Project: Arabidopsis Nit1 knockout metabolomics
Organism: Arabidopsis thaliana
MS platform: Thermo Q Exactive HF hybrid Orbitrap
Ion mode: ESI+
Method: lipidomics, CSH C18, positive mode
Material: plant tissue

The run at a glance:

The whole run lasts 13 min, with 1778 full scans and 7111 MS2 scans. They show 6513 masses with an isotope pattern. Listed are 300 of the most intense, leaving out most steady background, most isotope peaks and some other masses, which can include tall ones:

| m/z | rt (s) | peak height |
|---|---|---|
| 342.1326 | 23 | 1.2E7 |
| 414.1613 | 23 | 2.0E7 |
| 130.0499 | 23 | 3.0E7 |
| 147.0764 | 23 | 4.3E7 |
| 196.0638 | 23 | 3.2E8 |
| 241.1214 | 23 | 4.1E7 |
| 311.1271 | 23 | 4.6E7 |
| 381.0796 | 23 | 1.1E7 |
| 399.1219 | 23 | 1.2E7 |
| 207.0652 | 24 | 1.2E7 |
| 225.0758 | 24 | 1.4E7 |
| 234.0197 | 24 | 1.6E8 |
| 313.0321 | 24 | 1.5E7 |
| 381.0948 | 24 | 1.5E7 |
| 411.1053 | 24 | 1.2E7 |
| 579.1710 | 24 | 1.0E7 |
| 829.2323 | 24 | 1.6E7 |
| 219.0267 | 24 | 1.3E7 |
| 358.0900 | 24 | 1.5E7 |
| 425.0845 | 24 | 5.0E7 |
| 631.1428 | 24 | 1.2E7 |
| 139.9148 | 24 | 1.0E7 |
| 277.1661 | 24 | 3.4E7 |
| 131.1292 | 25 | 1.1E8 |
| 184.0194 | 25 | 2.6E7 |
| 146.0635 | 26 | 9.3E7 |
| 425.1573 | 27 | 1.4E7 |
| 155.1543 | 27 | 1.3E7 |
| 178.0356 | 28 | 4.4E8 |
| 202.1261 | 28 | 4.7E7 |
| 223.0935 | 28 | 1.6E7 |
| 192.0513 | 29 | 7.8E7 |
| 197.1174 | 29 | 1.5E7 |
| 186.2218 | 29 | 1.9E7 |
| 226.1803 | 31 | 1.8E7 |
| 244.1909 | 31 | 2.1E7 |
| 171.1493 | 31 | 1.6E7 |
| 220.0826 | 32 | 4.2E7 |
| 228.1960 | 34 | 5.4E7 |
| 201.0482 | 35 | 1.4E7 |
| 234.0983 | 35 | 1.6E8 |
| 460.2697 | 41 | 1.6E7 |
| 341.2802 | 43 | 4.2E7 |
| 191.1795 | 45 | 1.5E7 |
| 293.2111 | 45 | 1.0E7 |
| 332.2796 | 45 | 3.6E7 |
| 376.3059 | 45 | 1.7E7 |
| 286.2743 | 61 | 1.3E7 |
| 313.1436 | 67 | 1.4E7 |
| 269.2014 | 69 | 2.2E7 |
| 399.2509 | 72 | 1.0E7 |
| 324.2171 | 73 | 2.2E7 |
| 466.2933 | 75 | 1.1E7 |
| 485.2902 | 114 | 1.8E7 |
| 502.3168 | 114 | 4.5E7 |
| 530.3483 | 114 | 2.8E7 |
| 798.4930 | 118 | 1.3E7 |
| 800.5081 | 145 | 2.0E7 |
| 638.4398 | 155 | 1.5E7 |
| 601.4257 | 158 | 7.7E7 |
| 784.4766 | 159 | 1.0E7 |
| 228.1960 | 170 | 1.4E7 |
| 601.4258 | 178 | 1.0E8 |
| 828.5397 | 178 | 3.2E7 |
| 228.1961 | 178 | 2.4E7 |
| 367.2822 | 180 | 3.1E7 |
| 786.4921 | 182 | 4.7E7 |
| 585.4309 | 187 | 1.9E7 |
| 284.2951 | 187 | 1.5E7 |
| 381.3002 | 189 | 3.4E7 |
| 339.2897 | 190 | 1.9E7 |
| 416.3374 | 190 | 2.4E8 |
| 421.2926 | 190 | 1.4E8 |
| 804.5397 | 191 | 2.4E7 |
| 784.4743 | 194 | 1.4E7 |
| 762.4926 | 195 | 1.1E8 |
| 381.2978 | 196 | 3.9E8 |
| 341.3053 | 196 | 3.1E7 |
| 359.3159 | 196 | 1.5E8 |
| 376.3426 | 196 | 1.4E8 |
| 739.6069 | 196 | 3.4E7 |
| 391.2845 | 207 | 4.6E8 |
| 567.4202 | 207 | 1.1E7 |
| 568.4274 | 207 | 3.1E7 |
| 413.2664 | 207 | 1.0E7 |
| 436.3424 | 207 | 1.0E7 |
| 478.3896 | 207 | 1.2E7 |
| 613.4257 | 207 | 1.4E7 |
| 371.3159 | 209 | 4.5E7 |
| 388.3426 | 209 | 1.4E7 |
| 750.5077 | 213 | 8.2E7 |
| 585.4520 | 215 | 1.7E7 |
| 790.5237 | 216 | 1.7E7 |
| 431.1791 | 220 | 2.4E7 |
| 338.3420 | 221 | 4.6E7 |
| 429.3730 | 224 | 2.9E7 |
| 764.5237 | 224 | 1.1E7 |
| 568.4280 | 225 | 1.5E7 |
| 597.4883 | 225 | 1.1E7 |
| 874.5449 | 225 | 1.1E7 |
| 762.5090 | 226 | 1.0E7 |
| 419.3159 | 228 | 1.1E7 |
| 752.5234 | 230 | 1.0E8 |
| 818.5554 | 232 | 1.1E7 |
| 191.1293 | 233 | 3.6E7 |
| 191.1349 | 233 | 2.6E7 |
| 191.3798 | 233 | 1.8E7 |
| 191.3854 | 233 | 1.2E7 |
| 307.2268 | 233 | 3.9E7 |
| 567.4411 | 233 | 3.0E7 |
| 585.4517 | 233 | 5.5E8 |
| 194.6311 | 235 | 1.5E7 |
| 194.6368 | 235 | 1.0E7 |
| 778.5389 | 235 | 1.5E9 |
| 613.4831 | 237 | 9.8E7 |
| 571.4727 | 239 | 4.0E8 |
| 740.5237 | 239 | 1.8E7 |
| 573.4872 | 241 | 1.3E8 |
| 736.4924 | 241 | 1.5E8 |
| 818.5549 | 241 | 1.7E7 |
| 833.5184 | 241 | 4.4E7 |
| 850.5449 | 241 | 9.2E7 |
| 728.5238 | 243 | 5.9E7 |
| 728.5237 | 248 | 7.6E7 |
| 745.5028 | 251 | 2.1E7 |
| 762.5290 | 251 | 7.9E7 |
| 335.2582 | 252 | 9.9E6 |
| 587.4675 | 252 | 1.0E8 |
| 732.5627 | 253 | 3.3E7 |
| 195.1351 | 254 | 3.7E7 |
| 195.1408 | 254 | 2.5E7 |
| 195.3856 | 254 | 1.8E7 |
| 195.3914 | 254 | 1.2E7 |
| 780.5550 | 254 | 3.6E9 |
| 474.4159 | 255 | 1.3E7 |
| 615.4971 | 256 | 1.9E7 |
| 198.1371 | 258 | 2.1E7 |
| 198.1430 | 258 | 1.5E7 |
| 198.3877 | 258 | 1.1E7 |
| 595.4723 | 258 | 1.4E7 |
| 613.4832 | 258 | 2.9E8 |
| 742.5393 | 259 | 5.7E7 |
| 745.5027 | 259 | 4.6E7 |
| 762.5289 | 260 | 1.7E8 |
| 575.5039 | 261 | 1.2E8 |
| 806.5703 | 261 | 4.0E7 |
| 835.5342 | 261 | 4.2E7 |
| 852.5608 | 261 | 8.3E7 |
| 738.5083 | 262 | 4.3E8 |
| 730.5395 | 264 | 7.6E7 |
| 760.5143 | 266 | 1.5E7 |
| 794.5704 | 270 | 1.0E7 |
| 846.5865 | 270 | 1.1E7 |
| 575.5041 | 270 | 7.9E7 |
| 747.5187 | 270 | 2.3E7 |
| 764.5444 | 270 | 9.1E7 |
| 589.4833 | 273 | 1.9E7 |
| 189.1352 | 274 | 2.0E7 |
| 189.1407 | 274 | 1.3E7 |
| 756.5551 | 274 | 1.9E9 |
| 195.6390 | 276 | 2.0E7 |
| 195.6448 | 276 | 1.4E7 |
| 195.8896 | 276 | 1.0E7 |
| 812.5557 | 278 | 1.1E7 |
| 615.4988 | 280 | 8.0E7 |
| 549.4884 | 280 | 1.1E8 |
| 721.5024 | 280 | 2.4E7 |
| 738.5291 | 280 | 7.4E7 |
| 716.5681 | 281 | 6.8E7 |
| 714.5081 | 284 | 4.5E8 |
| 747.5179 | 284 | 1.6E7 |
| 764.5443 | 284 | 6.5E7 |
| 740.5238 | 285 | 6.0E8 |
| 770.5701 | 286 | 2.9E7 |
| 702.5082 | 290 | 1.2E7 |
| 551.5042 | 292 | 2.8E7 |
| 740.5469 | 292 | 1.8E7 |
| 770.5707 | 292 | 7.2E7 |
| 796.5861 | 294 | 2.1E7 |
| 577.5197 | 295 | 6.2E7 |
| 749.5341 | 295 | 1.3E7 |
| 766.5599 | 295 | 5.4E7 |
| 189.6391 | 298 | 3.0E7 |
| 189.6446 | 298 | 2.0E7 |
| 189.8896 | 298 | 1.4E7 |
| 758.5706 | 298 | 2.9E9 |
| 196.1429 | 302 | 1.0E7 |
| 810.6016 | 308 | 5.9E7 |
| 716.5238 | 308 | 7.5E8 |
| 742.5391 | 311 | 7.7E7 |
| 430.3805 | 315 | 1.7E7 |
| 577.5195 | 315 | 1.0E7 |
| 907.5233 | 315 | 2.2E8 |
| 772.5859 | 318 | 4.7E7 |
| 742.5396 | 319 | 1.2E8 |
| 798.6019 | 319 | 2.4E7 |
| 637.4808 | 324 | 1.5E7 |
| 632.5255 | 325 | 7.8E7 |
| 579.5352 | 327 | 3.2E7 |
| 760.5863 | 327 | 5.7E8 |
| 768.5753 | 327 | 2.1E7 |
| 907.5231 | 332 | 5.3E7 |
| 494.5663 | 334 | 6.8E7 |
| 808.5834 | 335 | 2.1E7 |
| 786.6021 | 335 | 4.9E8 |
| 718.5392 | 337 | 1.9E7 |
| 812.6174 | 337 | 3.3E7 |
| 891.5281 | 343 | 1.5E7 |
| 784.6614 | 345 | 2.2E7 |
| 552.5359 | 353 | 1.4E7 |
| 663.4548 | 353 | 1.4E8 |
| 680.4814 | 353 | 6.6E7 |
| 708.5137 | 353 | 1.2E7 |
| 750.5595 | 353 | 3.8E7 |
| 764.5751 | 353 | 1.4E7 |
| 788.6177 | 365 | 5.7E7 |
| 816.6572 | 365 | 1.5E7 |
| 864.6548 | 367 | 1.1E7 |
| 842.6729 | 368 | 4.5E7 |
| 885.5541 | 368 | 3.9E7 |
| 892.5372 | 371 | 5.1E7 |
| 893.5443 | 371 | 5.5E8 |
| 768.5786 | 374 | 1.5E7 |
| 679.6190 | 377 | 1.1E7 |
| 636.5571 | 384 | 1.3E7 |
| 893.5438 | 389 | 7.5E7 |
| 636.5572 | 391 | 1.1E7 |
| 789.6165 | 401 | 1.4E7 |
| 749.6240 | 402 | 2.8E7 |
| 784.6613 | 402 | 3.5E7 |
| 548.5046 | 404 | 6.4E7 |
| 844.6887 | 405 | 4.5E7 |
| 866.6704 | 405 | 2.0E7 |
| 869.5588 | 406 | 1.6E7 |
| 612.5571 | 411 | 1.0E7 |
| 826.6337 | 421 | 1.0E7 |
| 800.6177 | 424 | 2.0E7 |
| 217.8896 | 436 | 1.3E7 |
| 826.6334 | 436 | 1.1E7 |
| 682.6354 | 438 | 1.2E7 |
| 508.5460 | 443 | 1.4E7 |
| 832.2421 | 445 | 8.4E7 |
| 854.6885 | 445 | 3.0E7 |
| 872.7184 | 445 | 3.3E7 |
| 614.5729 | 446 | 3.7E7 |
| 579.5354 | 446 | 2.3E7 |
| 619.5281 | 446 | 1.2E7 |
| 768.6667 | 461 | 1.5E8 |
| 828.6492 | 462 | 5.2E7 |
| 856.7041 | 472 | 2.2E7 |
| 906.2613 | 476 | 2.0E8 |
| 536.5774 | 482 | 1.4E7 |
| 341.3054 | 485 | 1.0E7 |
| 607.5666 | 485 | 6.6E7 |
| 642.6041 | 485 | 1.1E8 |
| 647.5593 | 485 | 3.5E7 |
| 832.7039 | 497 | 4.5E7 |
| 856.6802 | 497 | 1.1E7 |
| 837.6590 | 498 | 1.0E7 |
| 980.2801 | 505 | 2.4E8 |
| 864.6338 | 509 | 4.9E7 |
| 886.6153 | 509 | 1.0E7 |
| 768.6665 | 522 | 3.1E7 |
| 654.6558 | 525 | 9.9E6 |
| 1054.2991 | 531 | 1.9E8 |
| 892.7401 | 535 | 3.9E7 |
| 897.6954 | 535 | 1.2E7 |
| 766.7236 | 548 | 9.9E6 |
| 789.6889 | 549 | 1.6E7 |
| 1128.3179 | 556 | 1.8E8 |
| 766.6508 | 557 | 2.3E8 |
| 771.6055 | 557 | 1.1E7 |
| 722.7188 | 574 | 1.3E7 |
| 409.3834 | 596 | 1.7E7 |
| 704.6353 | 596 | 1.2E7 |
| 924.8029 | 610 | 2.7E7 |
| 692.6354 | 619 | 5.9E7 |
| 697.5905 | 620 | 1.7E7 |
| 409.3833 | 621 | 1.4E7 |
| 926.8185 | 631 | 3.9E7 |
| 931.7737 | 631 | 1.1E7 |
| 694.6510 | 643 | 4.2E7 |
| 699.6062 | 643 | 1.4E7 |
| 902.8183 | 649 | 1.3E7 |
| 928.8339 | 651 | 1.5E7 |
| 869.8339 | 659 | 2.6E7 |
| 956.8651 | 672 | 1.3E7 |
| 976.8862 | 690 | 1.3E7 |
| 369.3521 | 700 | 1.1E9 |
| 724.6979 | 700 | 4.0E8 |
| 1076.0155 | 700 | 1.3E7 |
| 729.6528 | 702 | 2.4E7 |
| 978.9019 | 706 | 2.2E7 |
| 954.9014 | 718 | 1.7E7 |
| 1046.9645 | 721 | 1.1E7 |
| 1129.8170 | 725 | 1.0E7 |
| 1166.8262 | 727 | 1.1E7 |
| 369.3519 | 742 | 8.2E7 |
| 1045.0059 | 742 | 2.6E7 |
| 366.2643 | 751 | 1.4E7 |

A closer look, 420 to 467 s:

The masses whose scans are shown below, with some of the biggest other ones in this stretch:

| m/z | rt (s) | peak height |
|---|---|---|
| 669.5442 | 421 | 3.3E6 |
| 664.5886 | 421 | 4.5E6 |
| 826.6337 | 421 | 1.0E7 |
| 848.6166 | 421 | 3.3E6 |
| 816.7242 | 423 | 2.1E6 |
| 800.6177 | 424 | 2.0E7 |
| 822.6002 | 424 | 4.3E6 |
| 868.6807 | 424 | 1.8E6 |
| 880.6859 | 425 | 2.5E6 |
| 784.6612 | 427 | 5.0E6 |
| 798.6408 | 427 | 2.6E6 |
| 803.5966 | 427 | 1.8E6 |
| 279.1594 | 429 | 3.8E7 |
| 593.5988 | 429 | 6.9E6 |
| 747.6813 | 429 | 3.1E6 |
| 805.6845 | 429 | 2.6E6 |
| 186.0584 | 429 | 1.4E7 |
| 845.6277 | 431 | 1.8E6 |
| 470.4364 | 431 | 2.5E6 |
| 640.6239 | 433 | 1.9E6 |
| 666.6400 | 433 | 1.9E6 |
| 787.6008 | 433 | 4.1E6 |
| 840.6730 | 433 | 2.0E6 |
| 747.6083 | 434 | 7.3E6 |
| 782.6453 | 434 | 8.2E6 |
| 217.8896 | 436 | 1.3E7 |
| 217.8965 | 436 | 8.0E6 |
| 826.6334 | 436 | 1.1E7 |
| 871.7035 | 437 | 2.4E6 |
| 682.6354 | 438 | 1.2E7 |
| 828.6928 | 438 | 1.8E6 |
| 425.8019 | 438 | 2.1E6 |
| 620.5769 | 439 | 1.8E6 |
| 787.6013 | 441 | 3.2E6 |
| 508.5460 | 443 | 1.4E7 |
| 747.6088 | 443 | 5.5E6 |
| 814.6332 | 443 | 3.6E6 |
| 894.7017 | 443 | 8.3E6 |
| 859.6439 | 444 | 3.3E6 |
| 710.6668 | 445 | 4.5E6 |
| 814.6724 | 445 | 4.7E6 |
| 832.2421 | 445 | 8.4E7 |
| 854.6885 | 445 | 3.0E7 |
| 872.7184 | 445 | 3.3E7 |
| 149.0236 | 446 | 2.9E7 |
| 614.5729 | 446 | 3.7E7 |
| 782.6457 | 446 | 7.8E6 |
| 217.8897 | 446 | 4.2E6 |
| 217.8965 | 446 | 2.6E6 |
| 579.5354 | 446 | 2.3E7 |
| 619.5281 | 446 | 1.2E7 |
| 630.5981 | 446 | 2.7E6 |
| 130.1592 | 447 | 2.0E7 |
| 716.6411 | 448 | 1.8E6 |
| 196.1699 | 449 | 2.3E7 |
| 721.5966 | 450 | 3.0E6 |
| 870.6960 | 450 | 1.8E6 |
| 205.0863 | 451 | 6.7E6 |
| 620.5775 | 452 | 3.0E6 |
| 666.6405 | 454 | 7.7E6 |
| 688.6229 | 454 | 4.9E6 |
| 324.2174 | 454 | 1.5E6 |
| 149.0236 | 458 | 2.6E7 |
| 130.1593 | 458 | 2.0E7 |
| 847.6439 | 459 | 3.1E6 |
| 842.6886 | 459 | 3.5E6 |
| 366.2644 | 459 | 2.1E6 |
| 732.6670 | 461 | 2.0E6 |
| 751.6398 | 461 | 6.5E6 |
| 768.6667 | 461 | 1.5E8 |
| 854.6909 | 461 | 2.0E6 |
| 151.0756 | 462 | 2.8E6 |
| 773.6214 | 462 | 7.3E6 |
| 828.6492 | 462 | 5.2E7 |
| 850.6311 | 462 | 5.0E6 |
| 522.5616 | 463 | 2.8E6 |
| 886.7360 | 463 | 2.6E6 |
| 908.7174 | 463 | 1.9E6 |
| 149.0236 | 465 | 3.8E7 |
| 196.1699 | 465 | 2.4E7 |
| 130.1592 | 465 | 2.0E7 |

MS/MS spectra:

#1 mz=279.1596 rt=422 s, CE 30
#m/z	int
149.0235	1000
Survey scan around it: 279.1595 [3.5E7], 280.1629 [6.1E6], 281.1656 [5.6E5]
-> Tentatively Dibutyl phthalate, CCCCOC(=O)c1ccccc1C(=O)OCCCC or a related isomer (C16H22O4, [M+H]+). Estimated probability 0.60. Likely class: Benzene and substituted derivatives.
Peaks: 149.0235 C8H5O3+ (C8H18O lost)
Candidates for C16H22O4 [M+H]+, with the chance of each: Dibutyl phthalate, CCCCOC(=O)c1ccccc1C(=O)OCCCC, p=0.44; Diisobutyl phthalate, CC(C)COC(=O)c1ccccc1C(=O)OCC(C)C, p=0.06; Octyl hydrogen phthalate, CCCCCCCCOC(=O)c1ccccc1C(=O)O, p=0.05; not listed, p=0.45

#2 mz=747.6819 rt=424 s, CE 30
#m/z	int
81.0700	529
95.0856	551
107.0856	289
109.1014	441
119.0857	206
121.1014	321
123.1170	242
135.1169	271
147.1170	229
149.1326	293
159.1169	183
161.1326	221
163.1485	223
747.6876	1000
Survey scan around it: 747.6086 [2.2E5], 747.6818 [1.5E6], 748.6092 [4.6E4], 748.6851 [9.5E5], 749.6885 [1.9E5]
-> Tentative formulas, best first: C55H87+ 0.75; C43H91N2O7+ 0.12. Top candidate: [M+H]+ of C55H86. Assuming C55H87+: fragment formulas: 163.1485 C12H19+, 161.1326 C12H17+, 159.1169 C12H15+, 149.1326 C11H17+, 147.1170 C11H15+, 135.1169 C10H15+, 123.1170 C9H15+, 121.1014 C9H13+, 119.0857 C9H11+, 109.1014 C8H13+, 107.0856 C8H11+, 95.0856 C7H11+, 81.0700 C6H9+. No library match.

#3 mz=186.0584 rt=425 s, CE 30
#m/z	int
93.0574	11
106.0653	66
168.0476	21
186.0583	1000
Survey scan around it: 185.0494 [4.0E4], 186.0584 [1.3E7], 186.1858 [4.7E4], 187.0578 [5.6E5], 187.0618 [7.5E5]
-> Best ion formula, uncertain: C8H12NO2S+. This spectrum alone may not be enough to confirm it. Estimated probability 0.82.
Peaks: 186.0583 precursor; 168.0476 C8H10NOS+ (H2O lost); 106.0653 C7H8N+ (CH4O2S lost); 93.0574 C6H7N+•

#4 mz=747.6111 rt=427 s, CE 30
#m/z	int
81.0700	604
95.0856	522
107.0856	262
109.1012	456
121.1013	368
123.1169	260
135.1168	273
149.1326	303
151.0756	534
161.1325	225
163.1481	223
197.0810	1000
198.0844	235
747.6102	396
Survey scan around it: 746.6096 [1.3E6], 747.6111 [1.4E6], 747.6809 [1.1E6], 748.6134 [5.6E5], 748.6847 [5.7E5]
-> Best ion formula, uncertain: C49H80NO4+. What was isolated is the M+1 isotope of that ion. Estimated probability 0.67.

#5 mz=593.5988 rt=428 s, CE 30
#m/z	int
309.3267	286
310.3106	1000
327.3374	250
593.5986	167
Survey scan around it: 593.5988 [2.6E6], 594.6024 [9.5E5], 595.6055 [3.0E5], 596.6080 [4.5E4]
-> Likely CCCCCCCCCCCCCCCCCC(=O)NCCNC(=O)CCCCCCCCCCCCCCCCC or a close isomer (C38H76N2O2, [M+H]+). Estimated probability 0.75.
Peaks: 593.5986 precursor; 327.3374 C20H43N2O+; 310.3106 C20H40NO+; 309.3267 C20H41N2+

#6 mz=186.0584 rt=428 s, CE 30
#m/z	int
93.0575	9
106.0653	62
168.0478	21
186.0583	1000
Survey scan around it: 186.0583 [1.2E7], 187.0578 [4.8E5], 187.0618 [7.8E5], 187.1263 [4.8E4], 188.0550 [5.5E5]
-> Best ion formula, uncertain: C8H12NO2S+. This spectrum alone may not be enough to confirm it. Estimated probability 0.82.
Peaks: 186.0583 precursor; 168.0478 C8H10NOS+ (H2O lost); 106.0653 C7H8N+ (CH4O2S lost); 93.0575 C6H7N+•

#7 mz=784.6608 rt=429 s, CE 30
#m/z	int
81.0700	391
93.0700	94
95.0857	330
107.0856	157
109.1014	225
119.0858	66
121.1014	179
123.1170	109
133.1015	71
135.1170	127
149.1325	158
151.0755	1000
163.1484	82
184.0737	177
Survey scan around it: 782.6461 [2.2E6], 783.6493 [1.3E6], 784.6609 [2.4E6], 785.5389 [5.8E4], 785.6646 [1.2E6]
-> Best ion formula, uncertain: C53H86NO3+. Estimated probability 0.58.
Peaks: 163.1484 C12H19+; 151.0755 C9H11O2+; 149.1325 C11H17+; 135.1170 C10H15+; 133.1015 C10H13+; 123.1170 C9H15+; 121.1014 C9H13+; 119.0858 C9H11+; 109.1014 C8H13+; 107.0856 C8H11+; 95.0857 C7H11+; 93.0700 C7H9+; 81.0700 C6H9+

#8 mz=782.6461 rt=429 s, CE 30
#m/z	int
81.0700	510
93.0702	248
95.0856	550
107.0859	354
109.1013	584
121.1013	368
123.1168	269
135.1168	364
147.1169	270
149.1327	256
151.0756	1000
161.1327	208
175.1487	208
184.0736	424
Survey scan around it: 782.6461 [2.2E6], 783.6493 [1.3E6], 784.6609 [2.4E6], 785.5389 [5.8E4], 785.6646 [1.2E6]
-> By mass alone: 161.1327 C12H17+, 151.0756 C9H11O2+, 149.1327 C11H17+, 147.1169 C11H15+, 135.1168 C10H15+, 123.1168 C9H15+, 121.1013 C9H13+, 109.1013 C8H13+, 107.0859 C8H11+, 95.0856 C7H11+, 93.0702 C7H9+, 81.0700 C6H9+. Formula: undetermined. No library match.

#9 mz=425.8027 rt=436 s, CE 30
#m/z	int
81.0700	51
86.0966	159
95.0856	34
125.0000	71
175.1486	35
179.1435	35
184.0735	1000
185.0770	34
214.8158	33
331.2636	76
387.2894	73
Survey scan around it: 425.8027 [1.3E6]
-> By mass alone: 86.0966 C5H12N+, 81.0700 C6H9+. Formula: undetermined. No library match.

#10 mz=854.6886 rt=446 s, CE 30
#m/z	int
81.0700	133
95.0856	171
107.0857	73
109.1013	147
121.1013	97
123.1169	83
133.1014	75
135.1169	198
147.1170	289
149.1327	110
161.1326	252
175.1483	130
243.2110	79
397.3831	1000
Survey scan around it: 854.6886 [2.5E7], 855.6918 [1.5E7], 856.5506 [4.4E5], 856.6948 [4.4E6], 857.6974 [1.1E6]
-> [M+NH4]+ of C53H88O7: CCC=CCC=CCC=CCCCCCCCC(=O)OCC1OC(OC2CCC3(C)C(=CCC4C3CCC3(C)C(C(C)CCC(CC)C(C)C)CCC43)C2)C(O)C(O)C1O, or an isomer much like it. Estimated probability 0.93. Likely class: Steroids and steroid derivatives.
Peaks: 397.3831 C29H49+; 243.2110 C18H27+; 175.1483 C13H19+; 161.1326 C12H17+; 149.1327 C11H17+; 147.1170 C11H15+; 135.1169 C10H15+; 133.1014 C10H13+; 123.1169 C9H15+; 121.1013 C9H13+; 109.1013 C8H13+; 107.0857 C8H11+; 95.0856 C7H11+; 81.0700 C6H9+

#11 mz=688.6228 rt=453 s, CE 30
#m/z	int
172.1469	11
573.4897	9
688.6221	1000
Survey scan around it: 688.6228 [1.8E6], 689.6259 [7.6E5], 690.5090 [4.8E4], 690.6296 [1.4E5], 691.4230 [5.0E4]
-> [M+Na]+ of Cer 42:1;O3, C42H83NO4. Another ion of the same compound would help confirm this. Estimated probability 0.90.

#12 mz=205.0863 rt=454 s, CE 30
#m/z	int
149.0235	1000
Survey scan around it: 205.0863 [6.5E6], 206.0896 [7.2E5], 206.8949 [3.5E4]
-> Composition C12H13O3+; not identified further. Possibly formed in the source. Estimated probability 1.00.
Peaks: 149.0235 C8H5O3+ (C4H8 lost)

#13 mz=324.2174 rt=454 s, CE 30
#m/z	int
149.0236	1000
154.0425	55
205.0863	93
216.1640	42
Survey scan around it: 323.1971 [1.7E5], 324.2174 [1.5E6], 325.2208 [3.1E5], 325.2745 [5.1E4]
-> Composition C18H30NO4+; not identified further. Estimated probability 0.92. Likely class: Benzene and substituted derivatives.
Peaks: 149.0236 C8H5O3+
Candidates for C18H26O4 [M+NH4]+, with the chance of each: Dipentyl phthalate, CCCCCOC(=O)c1ccccc1C(=O)OCCCCC, p=0.10; not listed, p=0.90

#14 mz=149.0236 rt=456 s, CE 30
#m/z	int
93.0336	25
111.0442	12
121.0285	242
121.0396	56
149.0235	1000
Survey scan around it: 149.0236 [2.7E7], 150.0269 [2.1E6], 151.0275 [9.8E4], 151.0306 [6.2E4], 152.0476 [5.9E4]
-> Composition C8H5O3+; not identified further. Estimated probability 1.00.
Peaks: 149.0235 precursor; 121.0285 C7H5O2+ (CO lost); 93.0336 C6H5O+ (C2O2 lost)

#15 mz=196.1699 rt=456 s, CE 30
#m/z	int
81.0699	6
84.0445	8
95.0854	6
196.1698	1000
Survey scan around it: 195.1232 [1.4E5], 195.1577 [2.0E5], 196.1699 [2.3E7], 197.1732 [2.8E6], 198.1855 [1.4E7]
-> Composition C12H22NO+; not identified further. Estimated probability 1.00.
Peaks: 196.1698 precursor; 95.0854 C7H11+ (C5H11NO lost); 84.0445 C4H6NO+ (C8H16 lost); 81.0699 C6H9+ (C6H13NO lost)

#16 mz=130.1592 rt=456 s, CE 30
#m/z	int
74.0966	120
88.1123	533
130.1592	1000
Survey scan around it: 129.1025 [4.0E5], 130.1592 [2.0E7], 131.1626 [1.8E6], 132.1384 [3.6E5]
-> Composition C8H20N+; not identified further. Estimated probability 1.00. Likely class: Organonitrogen compounds.
Peaks: 130.1592 precursor; 88.1123 C5H14N+ (C3H6 lost); 74.0966 C4H12N+ (C4H8 lost)

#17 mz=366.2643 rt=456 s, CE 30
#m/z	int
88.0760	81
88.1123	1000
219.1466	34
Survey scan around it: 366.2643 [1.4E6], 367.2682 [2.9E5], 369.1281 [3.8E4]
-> Best ion formula, uncertain: C21H36NO4+. Estimated probability 0.74.
Peaks: 88.1123 C5H14N+; 88.0760 C4H10NO+

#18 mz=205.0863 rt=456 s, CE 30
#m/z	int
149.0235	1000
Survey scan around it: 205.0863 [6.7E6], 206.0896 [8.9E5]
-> Composition C12H13O3+; not identified further. Possibly formed in the source. Estimated probability 0.97.
Peaks: 149.0235 C8H5O3+ (C4H8 lost)

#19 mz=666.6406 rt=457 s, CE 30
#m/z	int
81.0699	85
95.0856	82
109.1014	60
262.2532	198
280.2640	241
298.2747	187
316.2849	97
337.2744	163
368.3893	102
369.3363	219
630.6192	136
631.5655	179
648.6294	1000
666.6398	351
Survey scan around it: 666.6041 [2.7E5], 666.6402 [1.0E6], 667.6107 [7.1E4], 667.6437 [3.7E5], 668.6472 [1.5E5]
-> Appears at about the same time as scan 11, and the two masses fit one molecule, C42H83NO4, as [M+Na]+ there and [M+H]+ here. That would make the ion C42H84NO4+.
Peaks: 666.6398 precursor; 648.6294 C42H82NO3+ (H2O lost); 630.6192 C42H80NO2+ (2 H2O lost); 369.3363 C23H45O3+; 368.3893 C24H50NO+; 337.2744 C21H37O3+; 316.2849 C18H38NO3+; 298.2747 C18H36NO2+; 280.2640 C18H34NO+; 262.2532 C18H32N+; 109.1014 C8H13+; 95.0856 C7H11+; 81.0699 C6H9+

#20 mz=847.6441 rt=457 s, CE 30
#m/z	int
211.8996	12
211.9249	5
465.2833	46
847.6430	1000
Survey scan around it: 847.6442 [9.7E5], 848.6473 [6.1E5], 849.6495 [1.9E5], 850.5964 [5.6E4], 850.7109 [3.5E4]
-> Likely CCCCCC=CCC=CCCCCCCCC(=O)OCC1OC(OC2CCC3(C)C(=CCC4C3CCC3(C)C(C(C)CCC(C)C(C)C)CCC43)C2)C(O)C(O)C1O or a close isomer (C52H88O7, [M+Na]+). Estimated probability 0.72.
Peaks: 847.6430 precursor; 465.2833 C24H42NaO7+
Candidates for C52H88O7 [M+Na]+, with the chance of each: CCCCCC=CCC=CCCCCCCCC(=O)OCC1OC(OC2CCC3(C)C(=CCC4C3CCC3(C)C(C(C)CCC(C)C(C)C)CCC43)C2)C(O)C(O)C1O, p=0.42; CCCCCCCC=CCCCCCCCC(=O)OCC1OC(OC2CCC3(C)C(=CCC4C3CCC3(C)C(C(C)C=CC(CC)C(C)C)CCC43)C2)C(O)C(O)C1O, p=0.04; not listed, p=0.54

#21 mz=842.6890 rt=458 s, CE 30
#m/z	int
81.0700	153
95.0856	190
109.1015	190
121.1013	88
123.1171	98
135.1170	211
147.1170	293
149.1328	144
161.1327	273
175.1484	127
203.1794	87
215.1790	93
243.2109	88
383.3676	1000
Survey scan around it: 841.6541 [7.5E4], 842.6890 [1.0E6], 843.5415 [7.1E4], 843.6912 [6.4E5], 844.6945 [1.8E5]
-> Elutes with scan 20, and together they fit one molecule, C52H88O7, as [M+Na]+ there and [M+NH4]+ here. So this ion is probably C52H92NO7+.
Peaks: 383.3676 C28H47+; 243.2109 C18H27+; 215.1790 C16H23+; 203.1794 C15H23+; 175.1484 C13H19+; 161.1327 C12H17+; 149.1328 C11H17+; 147.1170 C11H15+; 135.1170 C10H15+; 123.1171 C9H15+; 121.1013 C9H13+; 109.1015 C8H13+; 95.0856 C7H11+; 81.0700 C6H9+
Candidates for C52H88O7 [M+NH4]+, with the chance of each: CCC=CCC=CCC=CCCCCCCCC(=O)OCC1OC(OC2CCC3(C)C(CCC4C3CCC3(C)C(C(C)CCC(C)C(C)C)CCC43)C2)C(O)C(O)C1O (in silico), p=0.10; CCCCC=CCC=CCCCCCCCC(=O)OCC1OC(OC2CCC3(C)C(=CCC4C3CCC3(C)C(C(C)CCC(CC)C(C)C)CCC43)C2)C(O)C(O)C1O, p=0.09; CCCCCCC=CCC=CCCCCCCCC(=O)OCC1OC(OC2CCC3(C)C(=CCC4C3CCC3(C)C(C(C)CCCC(C)C)CCC43)C2)C(O)C(O)C1O, p=0.06; not listed, p=0.75

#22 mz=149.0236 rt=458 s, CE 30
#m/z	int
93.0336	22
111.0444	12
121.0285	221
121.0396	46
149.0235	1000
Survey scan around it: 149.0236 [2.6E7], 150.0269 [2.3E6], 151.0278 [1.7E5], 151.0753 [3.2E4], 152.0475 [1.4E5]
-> Composition C8H5O3+; not identified further. Estimated probability 1.00.
Peaks: 149.0235 precursor; 121.0285 C7H5O2+ (CO lost); 93.0336 C6H5O+ (C2O2 lost)

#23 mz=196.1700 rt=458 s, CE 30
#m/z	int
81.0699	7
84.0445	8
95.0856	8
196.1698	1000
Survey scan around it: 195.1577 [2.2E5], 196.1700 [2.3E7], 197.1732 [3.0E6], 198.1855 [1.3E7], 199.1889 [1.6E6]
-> Composition C12H22NO+; not identified further. Estimated probability 1.00.
Peaks: 196.1698 precursor; 95.0856 C7H11+ (C5H11NO lost); 84.0445 C4H6NO+ (C8H16 lost); 81.0699 C6H9+ (C6H13NO lost)

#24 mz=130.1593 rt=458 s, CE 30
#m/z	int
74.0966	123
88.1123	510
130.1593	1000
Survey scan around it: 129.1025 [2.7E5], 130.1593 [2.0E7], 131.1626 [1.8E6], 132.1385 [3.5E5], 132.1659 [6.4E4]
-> Composition C8H20N+; not identified further. Estimated probability 1.00.
Peaks: 130.1593 precursor; 88.1123 C5H14N+ (C3H6 lost); 74.0966 C4H12N+ (C4H8 lost)

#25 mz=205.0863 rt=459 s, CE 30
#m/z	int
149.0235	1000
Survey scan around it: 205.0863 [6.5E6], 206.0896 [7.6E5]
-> Composition C12H13O3+; not identified further. Possibly formed in the source. Estimated probability 0.97.
Peaks: 149.0235 C8H5O3+ (C4H8 lost)

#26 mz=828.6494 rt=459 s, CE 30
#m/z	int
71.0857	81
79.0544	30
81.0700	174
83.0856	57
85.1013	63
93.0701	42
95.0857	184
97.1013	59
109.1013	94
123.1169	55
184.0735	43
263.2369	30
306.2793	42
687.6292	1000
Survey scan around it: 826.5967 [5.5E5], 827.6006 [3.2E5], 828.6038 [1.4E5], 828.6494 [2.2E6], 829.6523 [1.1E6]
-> Fragments are those of a phosphatidylethanolamine. Mass fits PE 42:2, C47H90NO8P, as [M+H]+.
Peaks: 687.6292 C45H83O4+ (C2H8NO4P lost); 306.2793 C20H36NO+; 123.1169 C9H15+; 109.1013 C8H13+; 97.1013 C7H13+; 95.0857 C7H11+; 93.0701 C7H9+; 85.1013 C6H13+; 83.0856 C6H11+; 81.0700 C6H9+; 71.0857 C5H11+

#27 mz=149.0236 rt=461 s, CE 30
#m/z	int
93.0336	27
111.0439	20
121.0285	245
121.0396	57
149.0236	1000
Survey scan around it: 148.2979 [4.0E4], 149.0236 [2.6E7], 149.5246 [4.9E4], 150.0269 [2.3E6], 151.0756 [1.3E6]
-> Composition C8H5O3+; not identified further. Estimated probability 1.00.
Peaks: 149.0236 precursor; 121.0285 C7H5O2+ (CO lost); 93.0336 C6H5O+ (C2O2 lost)

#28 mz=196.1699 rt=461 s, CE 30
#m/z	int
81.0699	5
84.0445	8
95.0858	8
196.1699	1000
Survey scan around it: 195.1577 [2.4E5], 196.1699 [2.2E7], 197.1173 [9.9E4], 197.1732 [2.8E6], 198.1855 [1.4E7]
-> Composition C12H22NO+; not identified further. Estimated probability 1.00.
Peaks: 196.1699 precursor; 95.0858 C7H11+ (C5H11NO lost); 84.0445 C4H6NO+ (C8H16 lost); 81.0699 C6H9+ (C6H13NO lost)

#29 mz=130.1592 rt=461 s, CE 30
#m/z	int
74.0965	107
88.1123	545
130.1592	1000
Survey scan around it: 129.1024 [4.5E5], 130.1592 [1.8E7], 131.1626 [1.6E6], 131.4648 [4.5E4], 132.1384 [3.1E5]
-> Composition C8H20N+; not identified further. Estimated probability 1.00.
Peaks: 130.1592 precursor; 88.1123 C5H14N+ (C3H6 lost); 74.0965 C4H12N+ (C4H8 lost)

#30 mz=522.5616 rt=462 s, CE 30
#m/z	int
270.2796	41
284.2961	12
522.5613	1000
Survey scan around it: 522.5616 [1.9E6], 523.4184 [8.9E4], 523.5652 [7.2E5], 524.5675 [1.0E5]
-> Composition C35H72NO+; not identified further. Estimated probability 0.92.
Peaks: 522.5613 precursor; 270.2796 C17H36NO+
Candidates for C35H71NO [M+H]+, with the chance of each: N-octadecylheptadecanamide, CCCCCCCCCCCCCCCCCCNC(=O)CCCCCCCCCCCCCCCC, p=0.22; N-octadecylheptadecan-1-imine oxide, CCCCCCCCCCCCCCCCC=[N+]([O-])CCCCCCCCCCCCCCCCCC, p=0.04; not listed, p=0.74

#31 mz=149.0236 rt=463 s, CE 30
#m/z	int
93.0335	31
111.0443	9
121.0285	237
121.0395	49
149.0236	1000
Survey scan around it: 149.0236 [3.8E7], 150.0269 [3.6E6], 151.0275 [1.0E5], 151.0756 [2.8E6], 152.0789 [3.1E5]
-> Composition C8H5O3+; not identified further. Estimated probability 1.00.
Peaks: 149.0236 precursor; 121.0285 C7H5O2+ (CO lost); 93.0335 C6H5O+ (C2O2 lost)

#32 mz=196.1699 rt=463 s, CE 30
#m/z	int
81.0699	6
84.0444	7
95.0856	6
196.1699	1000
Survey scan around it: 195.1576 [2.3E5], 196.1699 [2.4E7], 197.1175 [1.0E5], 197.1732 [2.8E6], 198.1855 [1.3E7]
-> Composition C12H22NO+; not identified further. Estimated probability 1.00.
Peaks: 196.1699 precursor; 95.0856 C7H11+ (C5H11NO lost); 84.0444 C4H6NO+ (C8H16 lost); 81.0699 C6H9+ (C6H13NO lost)

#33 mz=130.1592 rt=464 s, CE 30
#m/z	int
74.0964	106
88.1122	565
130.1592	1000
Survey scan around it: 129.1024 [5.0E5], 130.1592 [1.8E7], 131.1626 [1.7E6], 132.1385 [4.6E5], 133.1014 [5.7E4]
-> Composition C8H20N+; not identified further. Estimated probability 1.00. Likely class: Organonitrogen compounds.
Peaks: 130.1592 precursor; 88.1122 C5H14N+ (C3H6 lost); 74.0964 C4H12N+ (C4H8 lost)

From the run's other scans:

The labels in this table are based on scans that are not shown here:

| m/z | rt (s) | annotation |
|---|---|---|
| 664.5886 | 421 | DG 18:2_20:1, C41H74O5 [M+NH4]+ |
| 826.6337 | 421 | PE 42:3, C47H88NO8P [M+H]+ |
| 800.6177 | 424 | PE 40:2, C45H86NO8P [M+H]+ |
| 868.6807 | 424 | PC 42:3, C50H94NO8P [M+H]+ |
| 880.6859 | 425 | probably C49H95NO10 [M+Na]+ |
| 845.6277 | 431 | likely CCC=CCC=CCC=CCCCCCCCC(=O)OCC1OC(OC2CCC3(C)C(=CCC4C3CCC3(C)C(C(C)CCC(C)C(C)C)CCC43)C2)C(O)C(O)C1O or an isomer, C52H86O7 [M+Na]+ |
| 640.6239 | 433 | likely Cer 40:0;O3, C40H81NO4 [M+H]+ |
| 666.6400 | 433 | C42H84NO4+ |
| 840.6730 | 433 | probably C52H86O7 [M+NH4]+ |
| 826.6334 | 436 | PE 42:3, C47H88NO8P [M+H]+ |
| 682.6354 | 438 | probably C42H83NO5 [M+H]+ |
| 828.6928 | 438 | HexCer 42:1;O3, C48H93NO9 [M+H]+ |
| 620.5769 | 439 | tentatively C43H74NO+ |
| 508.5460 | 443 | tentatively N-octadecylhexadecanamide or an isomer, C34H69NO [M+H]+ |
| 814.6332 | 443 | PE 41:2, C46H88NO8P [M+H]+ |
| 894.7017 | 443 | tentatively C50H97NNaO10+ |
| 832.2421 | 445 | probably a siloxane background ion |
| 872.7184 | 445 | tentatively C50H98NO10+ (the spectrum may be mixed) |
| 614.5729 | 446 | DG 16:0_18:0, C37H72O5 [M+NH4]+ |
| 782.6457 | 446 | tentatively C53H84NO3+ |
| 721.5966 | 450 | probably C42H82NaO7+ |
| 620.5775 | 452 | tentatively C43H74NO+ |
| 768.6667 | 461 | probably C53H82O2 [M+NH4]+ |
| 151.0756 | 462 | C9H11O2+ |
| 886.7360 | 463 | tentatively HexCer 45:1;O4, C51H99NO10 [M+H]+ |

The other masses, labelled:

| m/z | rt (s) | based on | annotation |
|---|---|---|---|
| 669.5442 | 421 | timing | probably [M+Na]+ of the molecule that gives 664.5886 (DG 18:2_20:1) |
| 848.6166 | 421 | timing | probably [M+Na]+ of the molecule that gives 826.6337 (PE 42:3) |
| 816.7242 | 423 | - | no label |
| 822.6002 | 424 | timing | probably [M+Na]+ of the molecule that gives 800.6177 (PE 40:2) |
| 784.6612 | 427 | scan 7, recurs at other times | tentatively C53H86NO3+ (perhaps background, or a peak's tail) |
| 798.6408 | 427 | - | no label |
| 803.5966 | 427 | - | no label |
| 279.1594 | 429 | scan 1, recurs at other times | tentatively Dibutyl phthalate or an isomer, C16H22O4 [M+H]+, usually a lab contaminant (perhaps background, or a peak's tail) |
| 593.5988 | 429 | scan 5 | likely CCCCCCCCCCCCCCCCCC(=O)NCCNC(=O)CCCCCCCCCCCCCCCCC or an isomer, C38H76N2O2 [M+H]+, usually a lab contaminant |
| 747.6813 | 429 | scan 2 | no label |
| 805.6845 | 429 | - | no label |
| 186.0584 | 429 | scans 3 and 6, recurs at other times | tentatively C8H12NO2S+ (perhaps background, or a peak's tail) |
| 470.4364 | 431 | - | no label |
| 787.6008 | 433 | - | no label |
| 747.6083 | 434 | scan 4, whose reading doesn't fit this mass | no label |
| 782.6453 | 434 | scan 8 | no label |
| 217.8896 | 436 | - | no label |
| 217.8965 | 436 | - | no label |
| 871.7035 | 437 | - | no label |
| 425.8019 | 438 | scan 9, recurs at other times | no label (perhaps background, or a peak's tail) |
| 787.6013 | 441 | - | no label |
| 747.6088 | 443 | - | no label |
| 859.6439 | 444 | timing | probably [M+Na]+ of the molecule that gives 854.6885 (C53H88O7) |
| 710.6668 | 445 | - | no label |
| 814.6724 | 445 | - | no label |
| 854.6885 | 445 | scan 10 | CCC=CCC=CCC=CCCCCCCCC(=O)OCC1OC(OC2CCC3(C)C(=CCC4C3CCC3(C)C(C(C)CCC(CC)C(C)C)CCC43)C2)C(O)C(O)C1O or an isomer, C53H88O7 [M+NH4]+ |
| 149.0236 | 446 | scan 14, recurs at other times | C8H5O3+ (perhaps background, or a peak's tail) |
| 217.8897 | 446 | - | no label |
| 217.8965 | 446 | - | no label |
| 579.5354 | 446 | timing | probably [M+H-H2O]+ of the molecule that gives 614.5729 (DG 16:0_18:0) |
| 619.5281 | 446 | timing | probably [M+Na]+ of the molecule that gives 614.5729 (DG 16:0_18:0) |
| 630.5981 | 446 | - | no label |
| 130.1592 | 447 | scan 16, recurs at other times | C8H20N+ (perhaps background, or a peak's tail) |
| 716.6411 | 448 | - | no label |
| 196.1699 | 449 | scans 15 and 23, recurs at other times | C12H22NO+ (perhaps background, or a peak's tail) |
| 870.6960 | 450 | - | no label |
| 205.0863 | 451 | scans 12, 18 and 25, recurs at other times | C12H13O3+ (perhaps background, or a peak's tail) |
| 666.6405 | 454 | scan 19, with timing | probably [M+H]+ of the molecule that gives 688.6229 (likely Cer 42:1;O3) |
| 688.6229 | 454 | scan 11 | likely Cer 42:1;O3, C42H83NO4 [M+Na]+ |
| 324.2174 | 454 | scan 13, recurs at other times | C18H30NO4+ (perhaps background, or a peak's tail) |
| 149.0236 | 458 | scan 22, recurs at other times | C8H5O3+ (perhaps background, or a peak's tail) |
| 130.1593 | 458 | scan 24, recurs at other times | C8H20N+ (perhaps background, or a peak's tail) |
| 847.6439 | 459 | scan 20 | likely CCCCCC=CCC=CCCCCCCCC(=O)OCC1OC(OC2CCC3(C)C(=CCC4C3CCC3(C)C(C(C)CCC(C)C(C)C)CCC43)C2)C(O)C(O)C1O or an isomer, C52H88O7 [M+Na]+ |
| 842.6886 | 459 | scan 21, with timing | probably [M+NH4]+ of the molecule that gives 847.6439 (C52H88O7) |
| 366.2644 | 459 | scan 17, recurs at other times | tentatively C21H36NO4+ (perhaps background, or a peak's tail) |
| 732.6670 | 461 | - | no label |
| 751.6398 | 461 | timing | probably [M+H]+ of the molecule that gives 768.6667 (C53H82O2) |
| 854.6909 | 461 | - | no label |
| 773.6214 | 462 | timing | probably [M+Na]+ of the molecule that gives 768.6667 (C53H82O2) |
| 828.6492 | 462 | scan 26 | PE 42:2, C47H90NO8P [M+H]+ |
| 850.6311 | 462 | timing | probably [M+Na]+ of the molecule that gives 828.6492 (PE 42:2) |
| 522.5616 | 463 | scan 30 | C35H72NO+ |
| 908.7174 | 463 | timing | probably [M+Na]+ of the molecule that gives 886.7360 (tentatively HexCer 45:1;O4) |
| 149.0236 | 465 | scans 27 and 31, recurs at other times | C8H5O3+ (perhaps background, or a peak's tail) |
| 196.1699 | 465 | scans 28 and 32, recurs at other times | C12H22NO+ (perhaps background, or a peak's tail) |
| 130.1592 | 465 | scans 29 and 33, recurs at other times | C8H20N+ (perhaps background, or a peak's tail) |

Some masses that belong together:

- At 421 s, 2 masses probably come from one molecule, PE 42:3 (C47H88NO8P): 826.6337 [M+H]+ and 848.6166 [M+Na]+.
- At 421 s, 2 masses probably come from one molecule, DG 18:2_20:1 (C41H74O5): 664.5886 [M+NH4]+ and 669.5442 [M+Na]+.
- At 424 s, 2 masses probably come from one molecule, PE 40:2 (C45H86NO8P): 800.6177 [M+H]+ and 822.6002 [M+Na]+.
- At 445 s, 2 masses probably come from one molecule, CCC=CCC=CCC=CCCCCCCCC(=O)OCC1OC(OC2CCC3(C)C(=CCC4C3CCC3(C)C(C(C)CCC(CC)C(C)C)CCC43)C2)C(O)C(O)C1O or an isomer (C53H88O7): 854.6885 [M+NH4]+ and 859.6439 [M+Na]+.
- At 446 s, 3 masses probably come from one molecule, DG 16:0_18:0 (C37H72O5): 614.5729 [M+NH4]+, 619.5281 [M+Na]+ and 579.5354 [M+H-H2O]+.
- At 454 s, 2 masses probably come from one molecule, likely Cer 42:1;O3 (C42H83NO4): 688.6229 [M+Na]+ and 666.6405 [M+H]+.
- At 459 s, 2 masses probably come from one molecule, likely CCCCCC=CCC=CCCCCCCCC(=O)OCC1OC(OC2CCC3(C)C(=CCC4C3CCC3(C)C(C(C)CCC(C)C(C)C)CCC43)C2)C(O)C(O)C1O or an isomer (C52H88O7): 847.6439 [M+Na]+ and 842.6886 [M+NH4]+.
- At 461 s, 3 masses probably come from one molecule, C53H82O2: 768.6667 [M+NH4]+, 751.6398 [M+H]+ and 773.6214 [M+Na]+.
- At 462 s, 2 masses probably come from one molecule, PE 42:2 (C47H90NO8P): 828.6492 [M+H]+ and 850.6311 [M+Na]+.
- At 463 s, 2 masses probably come from one molecule, tentatively HexCer 45:1;O4 (C51H99NO10): 886.7360 [M+H]+ and 908.7174 [M+Na]+.